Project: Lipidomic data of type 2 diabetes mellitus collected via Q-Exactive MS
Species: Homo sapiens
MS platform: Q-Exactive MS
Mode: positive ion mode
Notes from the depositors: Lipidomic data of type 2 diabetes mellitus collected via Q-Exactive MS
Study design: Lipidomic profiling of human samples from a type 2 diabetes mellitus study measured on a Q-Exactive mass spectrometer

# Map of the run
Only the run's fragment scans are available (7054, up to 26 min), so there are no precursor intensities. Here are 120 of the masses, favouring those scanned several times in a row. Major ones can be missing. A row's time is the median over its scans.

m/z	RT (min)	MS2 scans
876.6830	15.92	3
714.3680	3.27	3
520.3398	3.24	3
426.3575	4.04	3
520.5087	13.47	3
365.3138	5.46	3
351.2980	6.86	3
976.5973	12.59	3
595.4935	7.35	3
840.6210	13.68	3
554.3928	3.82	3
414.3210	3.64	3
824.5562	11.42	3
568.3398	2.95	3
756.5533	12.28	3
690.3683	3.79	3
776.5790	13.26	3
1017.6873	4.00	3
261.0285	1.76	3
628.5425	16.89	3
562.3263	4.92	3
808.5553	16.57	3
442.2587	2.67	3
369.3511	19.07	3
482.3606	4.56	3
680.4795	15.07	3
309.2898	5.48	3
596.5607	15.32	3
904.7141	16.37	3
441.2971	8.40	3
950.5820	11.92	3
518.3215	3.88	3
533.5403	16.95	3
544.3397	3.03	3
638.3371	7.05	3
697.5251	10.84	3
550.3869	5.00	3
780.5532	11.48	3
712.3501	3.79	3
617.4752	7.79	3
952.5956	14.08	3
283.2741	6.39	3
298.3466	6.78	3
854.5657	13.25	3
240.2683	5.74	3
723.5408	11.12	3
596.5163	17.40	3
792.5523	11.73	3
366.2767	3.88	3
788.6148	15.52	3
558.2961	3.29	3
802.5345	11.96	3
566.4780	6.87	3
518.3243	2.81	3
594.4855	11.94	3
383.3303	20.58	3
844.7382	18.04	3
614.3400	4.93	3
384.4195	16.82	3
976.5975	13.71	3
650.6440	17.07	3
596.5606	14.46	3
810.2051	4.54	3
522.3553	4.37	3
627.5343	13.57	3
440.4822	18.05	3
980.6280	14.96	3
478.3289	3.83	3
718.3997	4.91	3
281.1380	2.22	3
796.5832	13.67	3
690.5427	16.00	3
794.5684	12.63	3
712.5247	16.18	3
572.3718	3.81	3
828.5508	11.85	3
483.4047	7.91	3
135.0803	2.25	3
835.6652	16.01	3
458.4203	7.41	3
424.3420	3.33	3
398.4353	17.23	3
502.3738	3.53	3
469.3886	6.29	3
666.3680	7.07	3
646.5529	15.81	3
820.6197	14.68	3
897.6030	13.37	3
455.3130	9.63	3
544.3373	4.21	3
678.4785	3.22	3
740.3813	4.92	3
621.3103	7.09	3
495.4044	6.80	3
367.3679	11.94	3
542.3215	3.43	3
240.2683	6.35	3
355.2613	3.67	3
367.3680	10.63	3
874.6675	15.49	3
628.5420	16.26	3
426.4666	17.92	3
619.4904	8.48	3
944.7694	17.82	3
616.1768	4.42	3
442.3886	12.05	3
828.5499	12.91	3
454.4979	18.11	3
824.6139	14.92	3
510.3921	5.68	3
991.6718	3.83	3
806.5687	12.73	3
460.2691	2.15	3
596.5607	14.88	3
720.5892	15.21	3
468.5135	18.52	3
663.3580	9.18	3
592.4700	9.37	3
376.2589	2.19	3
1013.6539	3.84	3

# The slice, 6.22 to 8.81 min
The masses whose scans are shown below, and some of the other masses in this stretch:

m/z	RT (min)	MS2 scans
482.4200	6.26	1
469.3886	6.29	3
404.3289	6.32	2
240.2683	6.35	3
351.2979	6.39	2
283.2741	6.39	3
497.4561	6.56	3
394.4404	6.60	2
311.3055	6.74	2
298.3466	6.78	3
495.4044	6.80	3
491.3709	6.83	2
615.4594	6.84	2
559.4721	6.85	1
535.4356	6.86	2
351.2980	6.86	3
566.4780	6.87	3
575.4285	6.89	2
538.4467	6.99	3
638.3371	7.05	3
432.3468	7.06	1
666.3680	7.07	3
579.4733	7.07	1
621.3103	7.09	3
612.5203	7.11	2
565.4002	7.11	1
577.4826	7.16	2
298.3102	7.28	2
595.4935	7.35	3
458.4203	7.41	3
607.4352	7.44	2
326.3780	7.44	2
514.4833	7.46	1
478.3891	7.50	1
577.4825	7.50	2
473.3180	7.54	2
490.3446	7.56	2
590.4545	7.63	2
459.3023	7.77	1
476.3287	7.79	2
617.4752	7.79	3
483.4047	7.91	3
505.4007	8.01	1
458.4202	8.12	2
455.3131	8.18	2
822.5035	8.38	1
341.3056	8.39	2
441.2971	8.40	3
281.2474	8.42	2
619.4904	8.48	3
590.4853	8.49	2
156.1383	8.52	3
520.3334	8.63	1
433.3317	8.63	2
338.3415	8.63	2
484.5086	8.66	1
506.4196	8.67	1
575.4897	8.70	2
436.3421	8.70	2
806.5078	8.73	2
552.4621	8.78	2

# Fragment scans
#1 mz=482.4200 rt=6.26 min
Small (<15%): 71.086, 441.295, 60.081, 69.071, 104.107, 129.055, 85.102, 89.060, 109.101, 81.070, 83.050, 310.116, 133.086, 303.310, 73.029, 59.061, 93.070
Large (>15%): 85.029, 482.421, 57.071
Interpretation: Tentative composition C29H56NO4+. Estimated probability 0.65.
Annotated peaks: 57.071 C4H9+; 60.081 C3H10N+; 69.071 C5H9+; 71.086 C5H11+; 85.029 C4H5O2+; 85.102 C6H13+; 104.107 C5H14NO+; 109.101 C8H13+; 129.055 C6H9O3+; 482.421 precursor

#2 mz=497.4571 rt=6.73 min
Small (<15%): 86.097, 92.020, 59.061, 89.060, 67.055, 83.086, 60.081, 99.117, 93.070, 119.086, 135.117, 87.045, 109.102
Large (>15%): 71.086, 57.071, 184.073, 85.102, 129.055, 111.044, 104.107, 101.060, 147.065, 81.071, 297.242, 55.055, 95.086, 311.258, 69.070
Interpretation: Small ions: 129.055 C6H9O3+, 119.086 C9H11+, 111.044 C6H7O2+, 109.102 C8H13+, 104.107 C5H14NO+, 101.060 C5H9O2+, 99.117 C7H15+, 95.086 C7H11+, 93.070 C7H9+, 89.060 C4H9O2+, 87.045 C4H7O2+, 86.097 C5H12N+, 85.102 C6H13+, 83.086 C6H11+, 81.071 C6H9+, 71.086 C5H11+, 69.070 C5H9+, 67.055 C5H7+, 60.081 C3H10N+, 59.061 C2H7N2+, 55.055 C4H7+. Possible markers: 104.107 (choline).

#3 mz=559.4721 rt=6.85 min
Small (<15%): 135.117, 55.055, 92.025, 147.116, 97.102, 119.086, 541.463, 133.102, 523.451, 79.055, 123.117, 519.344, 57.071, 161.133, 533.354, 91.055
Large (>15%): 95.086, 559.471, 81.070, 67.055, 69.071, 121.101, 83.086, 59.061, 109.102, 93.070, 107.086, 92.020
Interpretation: Tentative composition C36H63O4+. This ion alone may not settle the call. Estimated probability 0.74.
Annotated peaks: 55.055 C4H7+; 57.071 C4H9+; 67.055 C5H7+; 69.071 C5H9+; 79.055 C6H7+; 81.070 C6H9+; 83.086 C6H11+; 91.055 C7H7+; 93.070 C7H9+; 95.086 C7H11+; 97.102 C7H13+; 107.086 C8H11+; 109.102 C8H13+; 119.086 C9H11+; 121.101 C9H13+; 123.117 C9H15+; 133.102 C10H13+; 135.117 C10H15+; 147.116 C11H15+; 161.133 C12H17+; 523.451 C36H59O2+ (loss of 2 H2O); 541.463 C36H61O3+ (loss of H2O); 559.471 precursor

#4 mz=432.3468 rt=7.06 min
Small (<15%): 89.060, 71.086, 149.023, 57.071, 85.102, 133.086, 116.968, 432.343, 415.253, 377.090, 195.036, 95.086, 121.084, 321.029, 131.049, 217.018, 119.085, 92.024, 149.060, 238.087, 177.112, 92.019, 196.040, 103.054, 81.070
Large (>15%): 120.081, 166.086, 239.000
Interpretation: Level 3: C27H45NO3 | [M+H]+ | CCCCCCCCCCCCCCCCCC(=O)NC(Cc1ccccc1)C(=O)O or isomer Chain isomers are possible.
Annotated peaks: 71.086 C5H11+; 81.070 C6H9+; 85.102 C6H13+; 95.086 C7H11+; 103.054 C8H7+; 120.081 C8H10N+; 131.049 C9H7O+; 149.060 C9H9O2+; 166.086 C9H12NO2+

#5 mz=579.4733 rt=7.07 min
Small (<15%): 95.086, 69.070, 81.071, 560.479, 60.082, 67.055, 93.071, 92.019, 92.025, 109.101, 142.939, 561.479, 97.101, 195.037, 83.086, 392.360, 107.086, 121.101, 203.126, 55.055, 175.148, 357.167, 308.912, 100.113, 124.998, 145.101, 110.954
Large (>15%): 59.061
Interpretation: Small ions: 95.086 C7H11+, 81.071 C6H9+, 69.070 C5H9+, 67.055 C5H7+, 60.082 C3H10N+.

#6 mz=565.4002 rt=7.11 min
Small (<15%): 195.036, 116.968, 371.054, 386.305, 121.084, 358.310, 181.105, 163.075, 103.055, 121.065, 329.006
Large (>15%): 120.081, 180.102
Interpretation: C35H53N2O4+; most likely C35H52N2O4 as [M+H]+. No structure assigned. Estimated probability 0.97.
Annotated peaks: 120.081 C8H10N+; 180.102 C10H14NO2+; 386.305 C25H40NO2+
Possible structures for C35H52N2O4 [M+H]+ (probability): CCCCCCCCCCCCCCCC(=O)NC(Cc1ccccc1)C(=O)NC(Cc1ccccc1)C(=O)OC (in silico) 0.19; something else 0.81

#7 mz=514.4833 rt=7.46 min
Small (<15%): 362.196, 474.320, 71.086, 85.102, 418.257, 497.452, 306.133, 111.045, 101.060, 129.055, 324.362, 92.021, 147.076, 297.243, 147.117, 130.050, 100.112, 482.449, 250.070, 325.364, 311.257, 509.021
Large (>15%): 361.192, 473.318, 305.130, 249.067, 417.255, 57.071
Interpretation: The ion is C31H64NO4+. This scan alone may not settle the call. Some main peaks are unassigned, so the spectrum may be mixed.

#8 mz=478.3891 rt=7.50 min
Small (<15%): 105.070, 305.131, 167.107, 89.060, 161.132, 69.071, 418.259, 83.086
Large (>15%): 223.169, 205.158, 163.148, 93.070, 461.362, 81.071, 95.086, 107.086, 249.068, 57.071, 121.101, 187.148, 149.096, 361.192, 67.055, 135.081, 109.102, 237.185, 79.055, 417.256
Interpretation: Tentative composition C29H52NO4+. Estimated probability 0.52.
Annotated peaks: 57.071 C4H9+; 67.055 C5H7+; 69.071 C5H9+; 79.055 C6H7+; 81.071 C6H9+; 83.086 C6H11+; 93.070 C7H9+; 95.086 C7H11+; 105.070 C8H9+; 107.086 C8H11+; 109.102 C8H13+; 121.101 C9H13+; 135.081 C9H11O+; 149.096 C10H13O+; 161.132 C12H17+; 163.148 C12H19+; 167.107 C10H15O2+; 187.148 C14H19+; 205.158 C14H21O+; 223.169 C14H23O2+; 237.185 C15H25O2+; 461.362 C29H49O4+ (loss of NH3)

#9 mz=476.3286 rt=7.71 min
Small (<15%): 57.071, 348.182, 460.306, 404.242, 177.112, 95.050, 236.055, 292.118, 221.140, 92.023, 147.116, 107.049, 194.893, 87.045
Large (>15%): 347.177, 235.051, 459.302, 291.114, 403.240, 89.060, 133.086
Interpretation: Tentatively bis(2,4-ditert-butylphenyl) hydrogen phosphite, CC(C)(C)c1ccc(OP(O)Oc2ccc(C(C)(C)C)cc2C(C)(C)C)c(C(C)(C)C)c1 (C28H43O3P, [M+NH4]+). Estimated probability 0.57.
Annotated peaks: 57.071 C4H9+; 291.114 C16H20O3P+; 347.177 C20H28O3P+; 403.240 C24H36O3P+ (loss of C4H11N); 459.302 C28H44O3P+ (loss of NH3)
Possible structures for C28H43O3P [M+NH4]+ (probability): bis(2,4-ditert-butylphenyl) hydrogen phosphite, CC(C)(C)c1ccc(OP(O)Oc2ccc(C(C)(C)C)cc2C(C)(C)C)c(C(C)(C)C)c1 0.57; something else 0.43

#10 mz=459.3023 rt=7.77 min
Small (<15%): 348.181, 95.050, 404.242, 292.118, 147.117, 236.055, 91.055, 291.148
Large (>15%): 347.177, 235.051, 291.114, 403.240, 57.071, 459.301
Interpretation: Appears at about the same time as scan 9, and together they fit one molecule, C28H43O3P, as [M+NH4]+ there and [M+H]+ here. So this ion is probably C28H44O3P+.
Annotated peaks: 57.071 C4H9+; 235.051 C12H12O3P+; 347.177 C20H28O3P+; 403.240 C24H36O3P+ (loss of C4H8); 459.301 precursor
Possible structures for C28H43O3P [M+H]+ (probability): bis(2,4-ditert-butylphenyl) hydrogen phosphite, CC(C)(C)c1ccc(OP(O)Oc2ccc(C(C)(C)C)cc2C(C)(C)C)c(C(C)(C)C)c1 0.49; bis(3,5-ditert-butylphenyl) hydrogen phosphite, CC(C)(C)c1cc(OP(O)Oc2cc(C(C)(C)C)cc(C(C)(C)C)c2)cc(C(C)(C)C)c1 0.03; bis(3,4-ditert-butylphenyl) hydrogen phosphite, CC(C)(C)c1ccc(OP(O)Oc2ccc(C(C)(C)C)c(C(C)(C)C)c2)cc1C(C)(C)C 0.03; something else 0.45

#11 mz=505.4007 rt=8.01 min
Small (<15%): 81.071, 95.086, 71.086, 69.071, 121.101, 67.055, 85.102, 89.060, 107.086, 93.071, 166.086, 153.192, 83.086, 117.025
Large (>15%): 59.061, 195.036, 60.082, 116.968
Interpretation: Small ions: 95.086 C7H11+, 81.071 C6H9+, 71.086 C5H11+.

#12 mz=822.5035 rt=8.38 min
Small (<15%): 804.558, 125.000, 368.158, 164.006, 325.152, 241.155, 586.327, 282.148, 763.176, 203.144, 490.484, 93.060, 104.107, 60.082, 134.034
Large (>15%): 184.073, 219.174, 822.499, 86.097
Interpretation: PC 40:12, C48H72NO8P, [M+H]+; phosphatidylcholine by its class-specific fragments.
Annotated peaks: 86.097 C5H12N+; 125.000 C2H6O4P+; 184.073 C5H15NO4P+; 219.174 C15H23O+

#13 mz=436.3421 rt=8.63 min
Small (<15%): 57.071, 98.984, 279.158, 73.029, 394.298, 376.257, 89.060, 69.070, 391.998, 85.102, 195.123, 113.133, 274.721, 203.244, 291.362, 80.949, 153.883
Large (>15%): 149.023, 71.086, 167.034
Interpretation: C26H46NO4+; most likely C26H42O4 as [M+NH4]+. No structure assigned. Estimated probability 0.91. Class: Benzene and substituted derivatives.
Annotated peaks: 57.071 C4H9+; 71.086 C5H11+; 149.023 C8H5O3+; 167.034 C8H7O4+
Possible structures for C26H42O4 [M+NH4]+ (probability): Dinonyl phthalate, CCCCCCCCCOC(=O)c1ccccc1C(=O)OCCCCCCCCC 0.11; Octyl decyl phthalate, CCCCCCCCCCOC(=O)c1ccccc1C(=O)OCCCCCCCC 0.05; 1-O-heptyl 2-O-undecyl benzene-1,2-dicarboxylate, CCCCCCCCCCCOC(=O)c1ccccc1C(=O)OCCCCCCC 0.04; bis(2-ethylheptyl) benzene-1,2-dicarboxylate, CCCCCC(CC)COC(=O)c1ccccc1C(=O)OCC(CC)CCCCC 0.03; something else 0.77

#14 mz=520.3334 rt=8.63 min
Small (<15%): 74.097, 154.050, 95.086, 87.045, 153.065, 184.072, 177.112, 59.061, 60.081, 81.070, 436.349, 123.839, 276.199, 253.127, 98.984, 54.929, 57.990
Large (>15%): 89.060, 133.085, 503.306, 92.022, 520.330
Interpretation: [M+NH4]+ of C22H46O12, probably undecaethylene glycol, OCCOCCOCCOCCOCCOCCOCCOCCOCCOCCOCCO. Estimated probability 0.83.
Annotated peaks: 81.070 C6H9+; 87.045 C4H7O2+; 89.060 C4H9O2+ from *CCOCCO; 95.086 C7H11+; 133.085 C6H13O3+ from *CCOCCOCCO; 154.050 C7H8NO3+; 177.112 C8H17O4+ from *CCOCCOCCOCCO; 520.330 precursor
Possible structures for C22H46O12 [M+NH4]+ (probability): undecaethylene glycol, OCCOCCOCCOCCOCCOCCOCCOCCOCCOCCOCCO 0.83; something else 0.17

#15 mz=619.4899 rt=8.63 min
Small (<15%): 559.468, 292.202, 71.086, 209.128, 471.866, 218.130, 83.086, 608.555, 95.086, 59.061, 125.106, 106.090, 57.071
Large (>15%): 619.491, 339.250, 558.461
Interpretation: Tentative composition C36H68NaO6+. This scan alone may not settle the call. Estimated probability 0.81.
Annotated peaks: 57.071 C4H9+; 71.086 C5H11+; 83.086 C6H11+; 95.086 C7H11+; 339.250 C18H36NaO4+; 619.491 precursor

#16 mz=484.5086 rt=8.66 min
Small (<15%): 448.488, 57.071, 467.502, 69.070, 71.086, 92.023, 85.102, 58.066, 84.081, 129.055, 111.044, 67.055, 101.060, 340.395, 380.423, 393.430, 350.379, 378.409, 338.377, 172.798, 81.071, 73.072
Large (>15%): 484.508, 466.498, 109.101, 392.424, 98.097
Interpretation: C31H66NO2+; most likely C31H65NO2 as [M+H]+. No structure assigned. Estimated probability 0.90.
Annotated peaks: 57.071 C4H9+; 58.066 C3H8N+; 69.070 C5H9+; 71.086 C5H11+; 84.081 C5H10N+; 85.102 C6H13+; 98.097 C6H12N+; 109.101 C8H13+; 448.488 C31H62N+ (loss of 2 H2O); 466.498 C31H64NO+ (loss of H2O); 484.508 precursor

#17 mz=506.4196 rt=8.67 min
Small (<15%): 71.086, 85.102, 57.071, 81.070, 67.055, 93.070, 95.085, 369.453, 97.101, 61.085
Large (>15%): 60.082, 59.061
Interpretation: Tentative composition C31H56NO4+. The call may need more than this one scan. Estimated probability 0.63.
Annotated peaks: 57.071 C4H9+; 67.055 C5H7+; 71.086 C5H11+; 81.070 C6H9+; 85.102 C6H13+; 93.070 C7H9+

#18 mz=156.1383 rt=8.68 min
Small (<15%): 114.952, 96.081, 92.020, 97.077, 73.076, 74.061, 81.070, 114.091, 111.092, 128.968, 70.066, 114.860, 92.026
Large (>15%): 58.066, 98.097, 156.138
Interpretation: Tentatively Triacetonamine, CC1(C)CC(=O)CC(C)(C)N1 (C9H17NO, [M+H]+). Estimated probability 0.66.
Annotated peaks: 58.066 C3H8N+ (loss of C6H10O); 96.081 C6H10N+ (loss of C3H8O); 98.097 C6H12N+ (loss of C3H6O); 156.138 precursor
Possible structures for C9H17NO [M+H]+ (probability): Triacetonamine, CC1(C)CC(=O)CC(C)(C)N1 0.66; something else 0.34

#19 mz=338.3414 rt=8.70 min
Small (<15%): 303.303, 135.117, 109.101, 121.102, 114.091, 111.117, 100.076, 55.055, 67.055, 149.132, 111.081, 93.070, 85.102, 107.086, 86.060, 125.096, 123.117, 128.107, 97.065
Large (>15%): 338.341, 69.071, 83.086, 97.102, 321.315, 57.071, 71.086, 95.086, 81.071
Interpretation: C22H44NO+; most likely C22H43NO as [M+H]+. No structure assigned. Estimated probability 0.93.
Annotated peaks: 55.055 C4H7+; 57.071 C4H9+; 67.055 C5H7+; 69.071 C5H9+; 71.086 C5H11+; 81.071 C6H9+; 83.086 C6H11+; 85.102 C6H13+; 86.060 C4H8NO+; 93.070 C7H9+; 95.086 C7H11+; 97.065 C6H9O+; 97.102 C7H13+; 100.076 C5H10NO+; 107.086 C8H11+; 109.101 C8H13+; 111.081 C7H11O+; 111.117 C8H15+; 114.091 C6H12NO+; 121.102 C9H13+; 123.117 C9H15+; 125.096 C8H13O+; 128.107 C7H14NO+; 135.117 C10H15+; 149.132 C11H17+; 321.315 C22H41O+ (loss of NH3); 338.341 precursor

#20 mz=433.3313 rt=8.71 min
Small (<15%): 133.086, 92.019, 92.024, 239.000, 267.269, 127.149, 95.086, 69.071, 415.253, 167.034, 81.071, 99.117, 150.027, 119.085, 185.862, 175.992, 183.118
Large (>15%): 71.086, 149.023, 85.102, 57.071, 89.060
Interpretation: C27H45O4+; most likely C27H44O4 as [M+H]+. No structure assigned. Estimated probability 0.90.
Annotated peaks: 57.071 C4H9+; 71.086 C5H11+; 85.102 C6H13+; 127.149 C9H19+; 149.023 C8H5O3+; 267.269 C18H35O+
Possible structures for C27H44O4 [M+H]+ (probability): CC(C)CCCCCCCOC(=O)c1ccccc1C(=O)OCCCCCCC(C)C 0.14; 2-O-decyl 1-O-nonyl benzene-1,2-dicarboxylate, CCCCCCCCCCOC(=O)c1ccccc1C(=O)OCCCCCCCCC 0.09; something else 0.77

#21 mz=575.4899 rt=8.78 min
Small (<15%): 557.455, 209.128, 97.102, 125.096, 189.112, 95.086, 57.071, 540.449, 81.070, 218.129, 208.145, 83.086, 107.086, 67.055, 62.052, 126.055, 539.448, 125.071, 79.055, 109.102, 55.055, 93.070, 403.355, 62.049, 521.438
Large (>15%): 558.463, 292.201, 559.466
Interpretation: C34H63N4O3+; most likely C34H59N3O3 as [M+NH4]+. No structure assigned. Estimated probability 0.89.
Annotated peaks: 57.071 C4H9+; 67.055 C5H7+; 81.070 C6H9+; 83.086 C6H11+; 95.086 C7H11+; 97.102 C7H13+; 107.086 C8H11+; 125.096 C8H13O+; 208.145 C11H18N3O+; 209.128 C11H17N2O2+; 218.129 C12H16N3O+; 557.455 C34H59N3O3+•; 558.463 C34H60N3O3+ (loss of NH3)
Possible structures for C34H59N3O3 [M+NH4]+ (probability): CCCCCCCCCCCCCCCCCC(=O)Nc1cc(NC(=O)C(C)(C)C)cc(NC(=O)C(C)(C)C)c1 (in silico) 0.17; something else 0.83

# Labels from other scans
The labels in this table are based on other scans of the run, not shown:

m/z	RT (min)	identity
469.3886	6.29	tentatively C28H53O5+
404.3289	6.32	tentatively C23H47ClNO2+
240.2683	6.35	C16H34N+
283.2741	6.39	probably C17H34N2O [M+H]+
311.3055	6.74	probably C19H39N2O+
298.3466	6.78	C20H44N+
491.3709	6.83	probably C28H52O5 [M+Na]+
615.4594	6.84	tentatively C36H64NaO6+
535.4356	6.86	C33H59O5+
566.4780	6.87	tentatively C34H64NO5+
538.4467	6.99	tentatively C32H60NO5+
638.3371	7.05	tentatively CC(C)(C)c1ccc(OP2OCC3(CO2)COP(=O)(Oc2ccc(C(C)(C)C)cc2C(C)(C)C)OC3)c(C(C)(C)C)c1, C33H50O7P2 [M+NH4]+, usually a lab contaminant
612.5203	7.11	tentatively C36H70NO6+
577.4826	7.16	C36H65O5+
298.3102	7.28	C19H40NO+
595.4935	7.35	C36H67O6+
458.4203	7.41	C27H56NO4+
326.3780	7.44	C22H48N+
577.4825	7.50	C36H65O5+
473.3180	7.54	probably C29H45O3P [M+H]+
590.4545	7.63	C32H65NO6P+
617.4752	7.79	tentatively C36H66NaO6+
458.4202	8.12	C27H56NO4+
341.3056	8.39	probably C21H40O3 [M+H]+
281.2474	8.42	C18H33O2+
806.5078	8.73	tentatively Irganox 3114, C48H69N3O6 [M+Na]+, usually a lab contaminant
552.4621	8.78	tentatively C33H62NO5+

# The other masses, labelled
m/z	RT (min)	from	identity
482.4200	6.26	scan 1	tentatively C29H56NO4+
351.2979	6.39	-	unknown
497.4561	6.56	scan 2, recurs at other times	unknown (perhaps background, or a peak's tail)
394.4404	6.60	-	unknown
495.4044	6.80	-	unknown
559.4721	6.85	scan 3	tentatively C36H63O4+
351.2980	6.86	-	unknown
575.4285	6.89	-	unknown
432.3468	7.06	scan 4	tentatively CCCCCCCCCCCCCCCCCC(=O)NC(Cc1ccccc1)C(=O)O or an isomer, C27H45NO3 [M+H]+
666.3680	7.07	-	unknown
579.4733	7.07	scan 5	unknown
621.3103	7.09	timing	probably [M+H]+ of the molecule that gives 638.3371 (C33H50O7P2), usually a lab contaminant
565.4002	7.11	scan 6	probably C35H52N2O4 [M+H]+
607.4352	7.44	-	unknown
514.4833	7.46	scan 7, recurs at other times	probably C31H64NO4+ (the spectrum may be mixed) (perhaps background, or a peak's tail)
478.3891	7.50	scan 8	tentatively C29H52NO4+
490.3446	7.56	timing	probably [M+NH4]+ of the molecule that gives 473.3180 (C29H45O3P)
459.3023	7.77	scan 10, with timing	probably [M+H]+ of the molecule that gives 476.3287 (C28H43O3P), usually a lab contaminant
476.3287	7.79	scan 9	tentatively bis(2,4-ditert-butylphenyl) hydrogen phosphite, C28H43O3P [M+NH4]+, usually a lab contaminant
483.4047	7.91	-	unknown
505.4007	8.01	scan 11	unknown
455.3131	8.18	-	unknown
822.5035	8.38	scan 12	PC 40:12, C48H72NO8P [M+H]+
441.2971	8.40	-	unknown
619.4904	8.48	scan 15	tentatively C36H68NaO6+
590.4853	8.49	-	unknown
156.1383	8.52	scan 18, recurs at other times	tentatively Triacetonamine, C9H17NO [M+H]+, usually a lab contaminant (perhaps background, or a peak's tail)
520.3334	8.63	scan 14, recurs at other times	likely undecaethylene glycol, C22H46O12 [M+NH4]+, usually a lab contaminant (perhaps background, or a peak's tail)
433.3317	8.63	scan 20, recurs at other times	probably C27H44O4 [M+H]+ (perhaps background, or a peak's tail)
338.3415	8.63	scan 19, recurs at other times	probably C22H43NO [M+H]+ (perhaps background, or a peak's tail)
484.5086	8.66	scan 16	probably C31H65NO2 [M+H]+
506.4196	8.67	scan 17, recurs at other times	tentatively C31H56NO4+ (perhaps background, or a peak's tail)
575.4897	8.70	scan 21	probably C34H59N3O3 [M+NH4]+
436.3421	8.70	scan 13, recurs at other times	probably C26H42O4 [M+NH4]+ (perhaps background, or a peak's tail)

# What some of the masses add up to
- At 7.05 min, 2 masses probably come from one molecule, tentatively CC(C)(C)c1ccc(OP2OCC3(CO2)COP(=O)(Oc2ccc(C(C)(C)C)cc2C(C)(C)C)OC3)c(C(C)(C)C)c1 (C33H50O7P2), usually a lab contaminant: 638.3371 [M+NH4]+ and 621.3103 [M+H]+.
- At 7.54 min, 2 masses probably come from one molecule, C29H45O3P: 473.3180 [M+H]+ and 490.3446 [M+NH4]+.
- At 7.79 min, 2 masses probably come from one molecule, tentatively bis(2,4-ditert-butylphenyl) hydrogen phosphite (C28H43O3P), usually a lab contaminant: 476.3287 [M+NH4]+ and 459.3023 [M+H]+.